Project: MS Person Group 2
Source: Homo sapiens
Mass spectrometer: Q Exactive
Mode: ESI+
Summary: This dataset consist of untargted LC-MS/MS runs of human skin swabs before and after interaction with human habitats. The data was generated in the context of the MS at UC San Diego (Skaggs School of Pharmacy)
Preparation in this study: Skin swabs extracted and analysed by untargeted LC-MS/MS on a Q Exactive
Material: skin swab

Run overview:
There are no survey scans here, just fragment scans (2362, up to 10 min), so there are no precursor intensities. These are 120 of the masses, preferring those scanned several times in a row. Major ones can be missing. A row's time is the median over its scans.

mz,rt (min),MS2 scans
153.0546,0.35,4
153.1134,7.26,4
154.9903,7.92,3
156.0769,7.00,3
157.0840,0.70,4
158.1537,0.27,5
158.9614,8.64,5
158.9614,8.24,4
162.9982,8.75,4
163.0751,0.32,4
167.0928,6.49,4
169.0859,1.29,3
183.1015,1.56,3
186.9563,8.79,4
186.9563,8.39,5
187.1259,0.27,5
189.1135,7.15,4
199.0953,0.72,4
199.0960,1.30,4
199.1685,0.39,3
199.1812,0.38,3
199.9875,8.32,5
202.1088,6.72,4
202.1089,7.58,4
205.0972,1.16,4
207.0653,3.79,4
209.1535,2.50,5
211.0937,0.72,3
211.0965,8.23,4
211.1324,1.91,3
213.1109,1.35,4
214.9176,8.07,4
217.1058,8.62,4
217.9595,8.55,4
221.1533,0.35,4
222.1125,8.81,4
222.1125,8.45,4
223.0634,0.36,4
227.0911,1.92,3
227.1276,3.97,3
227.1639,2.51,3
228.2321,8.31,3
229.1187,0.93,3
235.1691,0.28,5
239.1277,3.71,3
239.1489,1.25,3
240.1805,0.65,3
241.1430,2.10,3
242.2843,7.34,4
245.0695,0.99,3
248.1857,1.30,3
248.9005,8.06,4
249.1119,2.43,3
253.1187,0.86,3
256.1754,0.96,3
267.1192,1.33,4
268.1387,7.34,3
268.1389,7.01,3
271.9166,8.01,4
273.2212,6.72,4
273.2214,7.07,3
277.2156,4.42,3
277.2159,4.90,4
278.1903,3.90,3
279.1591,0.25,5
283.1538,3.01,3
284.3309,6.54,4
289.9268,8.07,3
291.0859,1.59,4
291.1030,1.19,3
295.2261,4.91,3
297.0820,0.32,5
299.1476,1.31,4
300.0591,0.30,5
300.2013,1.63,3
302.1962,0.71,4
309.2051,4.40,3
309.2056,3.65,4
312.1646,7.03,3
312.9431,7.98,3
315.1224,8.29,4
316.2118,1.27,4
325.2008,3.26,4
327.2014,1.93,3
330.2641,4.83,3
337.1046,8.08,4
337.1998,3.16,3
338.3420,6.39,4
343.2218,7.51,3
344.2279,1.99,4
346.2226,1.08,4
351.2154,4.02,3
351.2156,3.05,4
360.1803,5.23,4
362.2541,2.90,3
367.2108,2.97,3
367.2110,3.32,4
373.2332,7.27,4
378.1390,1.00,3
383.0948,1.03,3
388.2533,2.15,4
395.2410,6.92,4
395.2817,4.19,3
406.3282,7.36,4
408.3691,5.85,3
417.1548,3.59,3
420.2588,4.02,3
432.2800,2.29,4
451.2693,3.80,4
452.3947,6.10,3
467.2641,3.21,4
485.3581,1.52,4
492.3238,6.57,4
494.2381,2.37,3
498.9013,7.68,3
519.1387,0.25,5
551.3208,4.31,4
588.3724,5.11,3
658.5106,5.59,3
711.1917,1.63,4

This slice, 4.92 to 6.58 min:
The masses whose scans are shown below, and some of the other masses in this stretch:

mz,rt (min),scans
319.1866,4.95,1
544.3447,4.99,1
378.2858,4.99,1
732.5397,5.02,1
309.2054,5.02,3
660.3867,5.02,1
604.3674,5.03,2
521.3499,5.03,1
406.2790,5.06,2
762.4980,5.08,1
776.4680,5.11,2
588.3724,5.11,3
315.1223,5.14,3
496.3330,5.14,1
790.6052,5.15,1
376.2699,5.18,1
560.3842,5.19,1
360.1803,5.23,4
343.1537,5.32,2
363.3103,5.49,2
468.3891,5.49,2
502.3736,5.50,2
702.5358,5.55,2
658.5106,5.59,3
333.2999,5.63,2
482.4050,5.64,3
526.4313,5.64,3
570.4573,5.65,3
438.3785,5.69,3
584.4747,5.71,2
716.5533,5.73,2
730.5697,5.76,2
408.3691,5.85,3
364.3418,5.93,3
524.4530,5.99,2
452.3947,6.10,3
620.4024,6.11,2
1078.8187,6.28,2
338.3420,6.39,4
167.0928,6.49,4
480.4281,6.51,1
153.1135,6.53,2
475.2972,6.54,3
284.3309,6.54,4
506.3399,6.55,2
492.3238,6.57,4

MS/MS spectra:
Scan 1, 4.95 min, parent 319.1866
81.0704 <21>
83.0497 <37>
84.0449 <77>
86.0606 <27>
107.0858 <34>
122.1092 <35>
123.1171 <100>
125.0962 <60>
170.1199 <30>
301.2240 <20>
Low-mass fragments fit 123.1171 C9H15+, 107.0858 C8H11+, 86.0606 C4H8NO+, 84.0449 C4H6NO+, 83.0497 C5H7O+, 81.0704 C6H9+. Often a marker: 84.0449 (glutamate or glutamine fragment); isomers are possible. Formula candidates: C14H27N2O6+, score 0.35. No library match.

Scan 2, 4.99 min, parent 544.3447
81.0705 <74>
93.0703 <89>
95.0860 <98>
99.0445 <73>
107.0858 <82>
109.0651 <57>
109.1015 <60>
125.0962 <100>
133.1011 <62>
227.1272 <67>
Low-mass fragments fit 133.1011 C10H13+, 109.1015 C8H13+, 109.0651 C7H9O+, 107.0858 C8H11+, 99.0445 C5H7O2+, 95.0860 C7H11+, 93.0703 C7H9+, 81.0705 C6H9+. Formula candidates: C32H50NO4S+, score 0.21. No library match.

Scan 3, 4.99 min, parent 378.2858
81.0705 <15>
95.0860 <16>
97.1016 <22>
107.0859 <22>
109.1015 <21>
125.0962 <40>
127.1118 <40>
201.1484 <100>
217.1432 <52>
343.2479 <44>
Tentative composition C19H40NO6+.
Peaks:
- m/z 81.0705 C6H9+
- m/z 95.0860 C7H11+
- m/z 97.1016 C7H13+
- m/z 107.0859 C8H11+
- m/z 109.1015 C8H13+
- m/z 127.1118 C8H15O+
- m/z 201.1484 C11H21O3+
- m/z 217.1432 C11H21O4+
- m/z 343.2479 C19H35O5+ (loss of H2O + NH3)

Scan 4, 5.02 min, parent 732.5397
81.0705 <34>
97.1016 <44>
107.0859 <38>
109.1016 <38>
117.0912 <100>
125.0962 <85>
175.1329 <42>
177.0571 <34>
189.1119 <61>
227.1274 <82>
Low-mass fragments fit 117.0912 C6H13O2+, 109.1016 C8H13+, 107.0859 C8H11+, 97.1016 C7H13+, 81.0705 C6H9+. Formula: undetermined. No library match.

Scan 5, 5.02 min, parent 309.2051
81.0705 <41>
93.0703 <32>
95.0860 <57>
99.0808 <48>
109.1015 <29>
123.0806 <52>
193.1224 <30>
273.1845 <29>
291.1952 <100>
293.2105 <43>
Tentatively the lipid FA 18:4;O2 (C18H28O4, [M+H]+). Estimated probability 0.56.
Peaks:
- m/z 81.0705 C6H9+
- m/z 93.0703 C7H9+
- m/z 95.0860 C7H11+
- m/z 99.0808 C6H11O+
- m/z 109.1015 C8H13+
- m/z 193.1224 C12H17O2+
- m/z 273.1845 C18H25O2+ (loss of 2 H2O)
- m/z 291.1952 C18H27O3+ (loss of H2O)

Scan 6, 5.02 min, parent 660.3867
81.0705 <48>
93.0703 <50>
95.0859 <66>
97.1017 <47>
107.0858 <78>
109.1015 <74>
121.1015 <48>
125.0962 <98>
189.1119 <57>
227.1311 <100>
Low-mass fragments fit 121.1015 C9H13+, 109.1015 C8H13+, 107.0858 C8H11+, 97.1017 C7H13+, 95.0859 C7H11+, 93.0703 C7H9+, 81.0705 C6H9+. Formula candidates: C33H59NO10P+, score 0.30. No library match.

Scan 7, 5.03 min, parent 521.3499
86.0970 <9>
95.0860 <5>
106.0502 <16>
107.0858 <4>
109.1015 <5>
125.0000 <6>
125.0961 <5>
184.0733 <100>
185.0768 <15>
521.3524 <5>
Low-mass fragments fit 109.1015 C8H13+, 106.0502 C3H8NO3+, 95.0860 C7H11+, 86.0970 C5H12N+. Formula: undetermined. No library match.

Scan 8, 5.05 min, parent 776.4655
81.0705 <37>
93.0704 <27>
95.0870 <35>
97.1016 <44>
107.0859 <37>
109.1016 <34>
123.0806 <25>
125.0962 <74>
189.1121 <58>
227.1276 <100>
Low-mass fragments fit 109.1016 C8H13+, 107.0859 C8H11+, 97.1016 C7H13+, 93.0704 C7H9+, 81.0705 C6H9+. Formula: undetermined. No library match.

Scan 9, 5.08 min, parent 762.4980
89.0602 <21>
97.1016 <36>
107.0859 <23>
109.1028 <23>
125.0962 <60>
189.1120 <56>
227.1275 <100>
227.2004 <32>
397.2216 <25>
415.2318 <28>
C39H72NO13+; most likely C39H68O13 as [M+NH4]+. No structure assigned. Estimated probability 0.72.
Peaks:
- m/z 89.0602 C4H9O2+
- m/z 97.1016 C7H13+
- m/z 107.0859 C8H11+
- m/z 189.1120 C9H17O4+
- m/z 227.1275 C12H19O4+
- m/z 227.2004 C14H27O2+
- m/z 397.2216 C21H33O7+
- m/z 415.2318 C21H35O8+

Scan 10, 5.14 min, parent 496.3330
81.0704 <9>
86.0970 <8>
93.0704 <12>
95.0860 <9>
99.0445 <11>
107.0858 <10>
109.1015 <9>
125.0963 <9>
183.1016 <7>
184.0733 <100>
Low-mass fragments fit 109.1015 C8H13+, 107.0858 C8H11+, 99.0445 C5H7O2+, 95.0860 C7H11+, 93.0704 C7H9+, 86.0970 C5H12N+, 81.0704 C6H9+. Formula: undetermined. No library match.

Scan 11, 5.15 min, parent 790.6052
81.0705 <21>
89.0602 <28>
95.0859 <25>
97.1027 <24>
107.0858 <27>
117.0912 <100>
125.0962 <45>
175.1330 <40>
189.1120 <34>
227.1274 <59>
Low-mass fragments fit 117.0912 C6H13O2+, 107.0858 C8H11+, 95.0859 C7H11+, 89.0602 C4H9O2+, 81.0705 C6H9+. Often a marker: 89.0602 (polyethylene glycol unit); isomers are possible. Formula: undetermined. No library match.

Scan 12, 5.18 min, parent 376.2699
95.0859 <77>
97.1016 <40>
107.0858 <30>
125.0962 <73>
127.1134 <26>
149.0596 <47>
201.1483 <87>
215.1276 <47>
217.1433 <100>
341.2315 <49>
C19H38NO6+; most likely C19H34O6 as [M+NH4]+. No structure assigned. Estimated probability 0.78.
Peaks:
- m/z 95.0859 C7H11+
- m/z 97.1016 C7H13+
- m/z 107.0858 C8H11+
- m/z 149.0596 C9H9O2+
- m/z 201.1483 C11H21O3+
- m/z 215.1276 C11H19O4+
- m/z 217.1433 C11H21O4+
- m/z 341.2315 C19H33O5+ (loss of H2O + NH3)

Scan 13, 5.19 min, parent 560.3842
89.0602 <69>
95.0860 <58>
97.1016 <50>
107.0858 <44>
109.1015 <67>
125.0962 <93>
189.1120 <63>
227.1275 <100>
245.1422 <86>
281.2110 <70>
Low-mass fragments fit 109.1015 C8H13+, 107.0858 C8H11+, 97.1016 C7H13+, 95.0860 C7H11+, 89.0602 C4H9O2+. Often a marker: 89.0602 (polyethylene glycol unit); isomers are possible. Formula: undetermined. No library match.

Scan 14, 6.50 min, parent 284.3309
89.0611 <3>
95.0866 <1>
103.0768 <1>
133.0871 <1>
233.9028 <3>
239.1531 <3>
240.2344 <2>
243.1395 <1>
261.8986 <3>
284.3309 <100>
Tentative composition C19H42N+. This spectrum alone may not be enough to confirm it.

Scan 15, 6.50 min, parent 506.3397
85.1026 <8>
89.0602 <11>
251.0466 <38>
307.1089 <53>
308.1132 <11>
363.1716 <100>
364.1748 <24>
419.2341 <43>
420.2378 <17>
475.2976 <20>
Precursor loses CH5N to 475.2976. Low-mass fragments fit 89.0602 C4H9O2+. Formula candidates: C29H49NO4P+, score 0.21. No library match.

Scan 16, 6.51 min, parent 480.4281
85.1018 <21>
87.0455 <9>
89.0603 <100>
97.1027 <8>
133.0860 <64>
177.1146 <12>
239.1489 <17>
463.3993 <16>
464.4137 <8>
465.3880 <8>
[M+NH4]+ of C26H54O6; a weak lead is 2-[2-[2-[2-(2-hexadecoxyethoxy)ethoxy]ethoxy]ethoxy]ethanol, CCCCCCCCCCCCCCCCOCCOCCOCCOCCOCCO or something close to it. Estimated probability 0.56.
Peaks:
- m/z 85.1018 C6H13+
- m/z 239.1489 C10H23O6+
- m/z 463.3993 C26H55O6+ (loss of NH3)

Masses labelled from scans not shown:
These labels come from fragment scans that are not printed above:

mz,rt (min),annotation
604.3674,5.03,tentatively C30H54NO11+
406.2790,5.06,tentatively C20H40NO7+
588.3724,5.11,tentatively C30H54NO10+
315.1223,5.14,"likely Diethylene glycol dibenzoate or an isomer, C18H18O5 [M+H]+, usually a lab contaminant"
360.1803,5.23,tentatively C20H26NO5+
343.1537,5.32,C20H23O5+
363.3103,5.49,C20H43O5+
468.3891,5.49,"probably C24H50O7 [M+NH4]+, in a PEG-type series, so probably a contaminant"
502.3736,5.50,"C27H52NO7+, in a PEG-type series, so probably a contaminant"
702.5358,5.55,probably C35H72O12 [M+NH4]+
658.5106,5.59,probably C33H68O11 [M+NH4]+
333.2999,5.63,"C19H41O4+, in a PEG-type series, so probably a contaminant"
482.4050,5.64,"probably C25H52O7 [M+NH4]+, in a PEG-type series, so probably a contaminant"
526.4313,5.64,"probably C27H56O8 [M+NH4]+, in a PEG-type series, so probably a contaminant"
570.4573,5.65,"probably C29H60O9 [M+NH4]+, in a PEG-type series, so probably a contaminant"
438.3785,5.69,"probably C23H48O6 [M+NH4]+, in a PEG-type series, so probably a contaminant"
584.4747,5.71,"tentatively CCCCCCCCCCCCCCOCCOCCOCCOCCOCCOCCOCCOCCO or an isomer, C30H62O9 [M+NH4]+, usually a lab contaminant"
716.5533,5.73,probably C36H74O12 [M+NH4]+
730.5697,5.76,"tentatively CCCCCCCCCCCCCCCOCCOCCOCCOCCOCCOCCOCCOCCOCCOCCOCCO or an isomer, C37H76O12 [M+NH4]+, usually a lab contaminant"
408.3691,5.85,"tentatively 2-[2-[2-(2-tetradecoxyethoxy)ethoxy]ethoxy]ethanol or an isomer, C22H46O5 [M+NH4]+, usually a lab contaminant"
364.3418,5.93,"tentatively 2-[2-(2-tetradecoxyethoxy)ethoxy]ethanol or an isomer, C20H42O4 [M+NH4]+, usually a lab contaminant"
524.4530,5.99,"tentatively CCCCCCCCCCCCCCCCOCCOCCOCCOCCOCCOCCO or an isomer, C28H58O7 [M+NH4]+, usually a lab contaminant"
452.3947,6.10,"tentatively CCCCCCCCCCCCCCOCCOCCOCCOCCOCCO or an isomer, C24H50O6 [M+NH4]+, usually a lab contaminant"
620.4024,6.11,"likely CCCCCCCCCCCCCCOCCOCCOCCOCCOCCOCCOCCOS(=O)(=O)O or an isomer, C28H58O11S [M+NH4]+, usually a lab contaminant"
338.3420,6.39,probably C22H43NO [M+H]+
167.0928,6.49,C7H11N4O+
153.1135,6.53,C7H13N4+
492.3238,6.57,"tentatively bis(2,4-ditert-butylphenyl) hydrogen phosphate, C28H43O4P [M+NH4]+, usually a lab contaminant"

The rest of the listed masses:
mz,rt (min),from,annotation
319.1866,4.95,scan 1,unassigned
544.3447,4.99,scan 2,unassigned
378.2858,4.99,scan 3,tentatively C19H40NO6+
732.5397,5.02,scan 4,unassigned
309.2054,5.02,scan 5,"tentatively FA 18:4;O2, C18H28O4 [M+H]+"
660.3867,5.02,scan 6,unassigned
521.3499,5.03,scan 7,unassigned
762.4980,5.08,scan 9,probably C39H68O13 [M+NH4]+
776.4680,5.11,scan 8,unassigned
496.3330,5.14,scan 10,unassigned
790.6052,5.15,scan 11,unassigned
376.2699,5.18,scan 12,probably C19H34O6 [M+NH4]+
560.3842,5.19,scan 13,unassigned
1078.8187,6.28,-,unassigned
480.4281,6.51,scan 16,"tentatively 2-[2-[2-[2-(2-hexadecoxyethoxy)ethoxy]ethoxy]ethoxy]ethanol or an isomer, C26H54O6 [M+NH4]+, usually a lab contaminant"
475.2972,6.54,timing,"probably [M+H]+ of the molecule that gives 492.3238 (C28H43O4P), usually a lab contaminant"
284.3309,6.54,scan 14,tentatively C19H42N+
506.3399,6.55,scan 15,unassigned

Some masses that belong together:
- At 6.57 min, 2 masses probably come from one molecule, tentatively bis(2,4-ditert-butylphenyl) hydrogen phosphate (C28H43O4P), usually a lab contaminant: 492.3238 [M+NH4]+ and 475.2972 [M+H]+.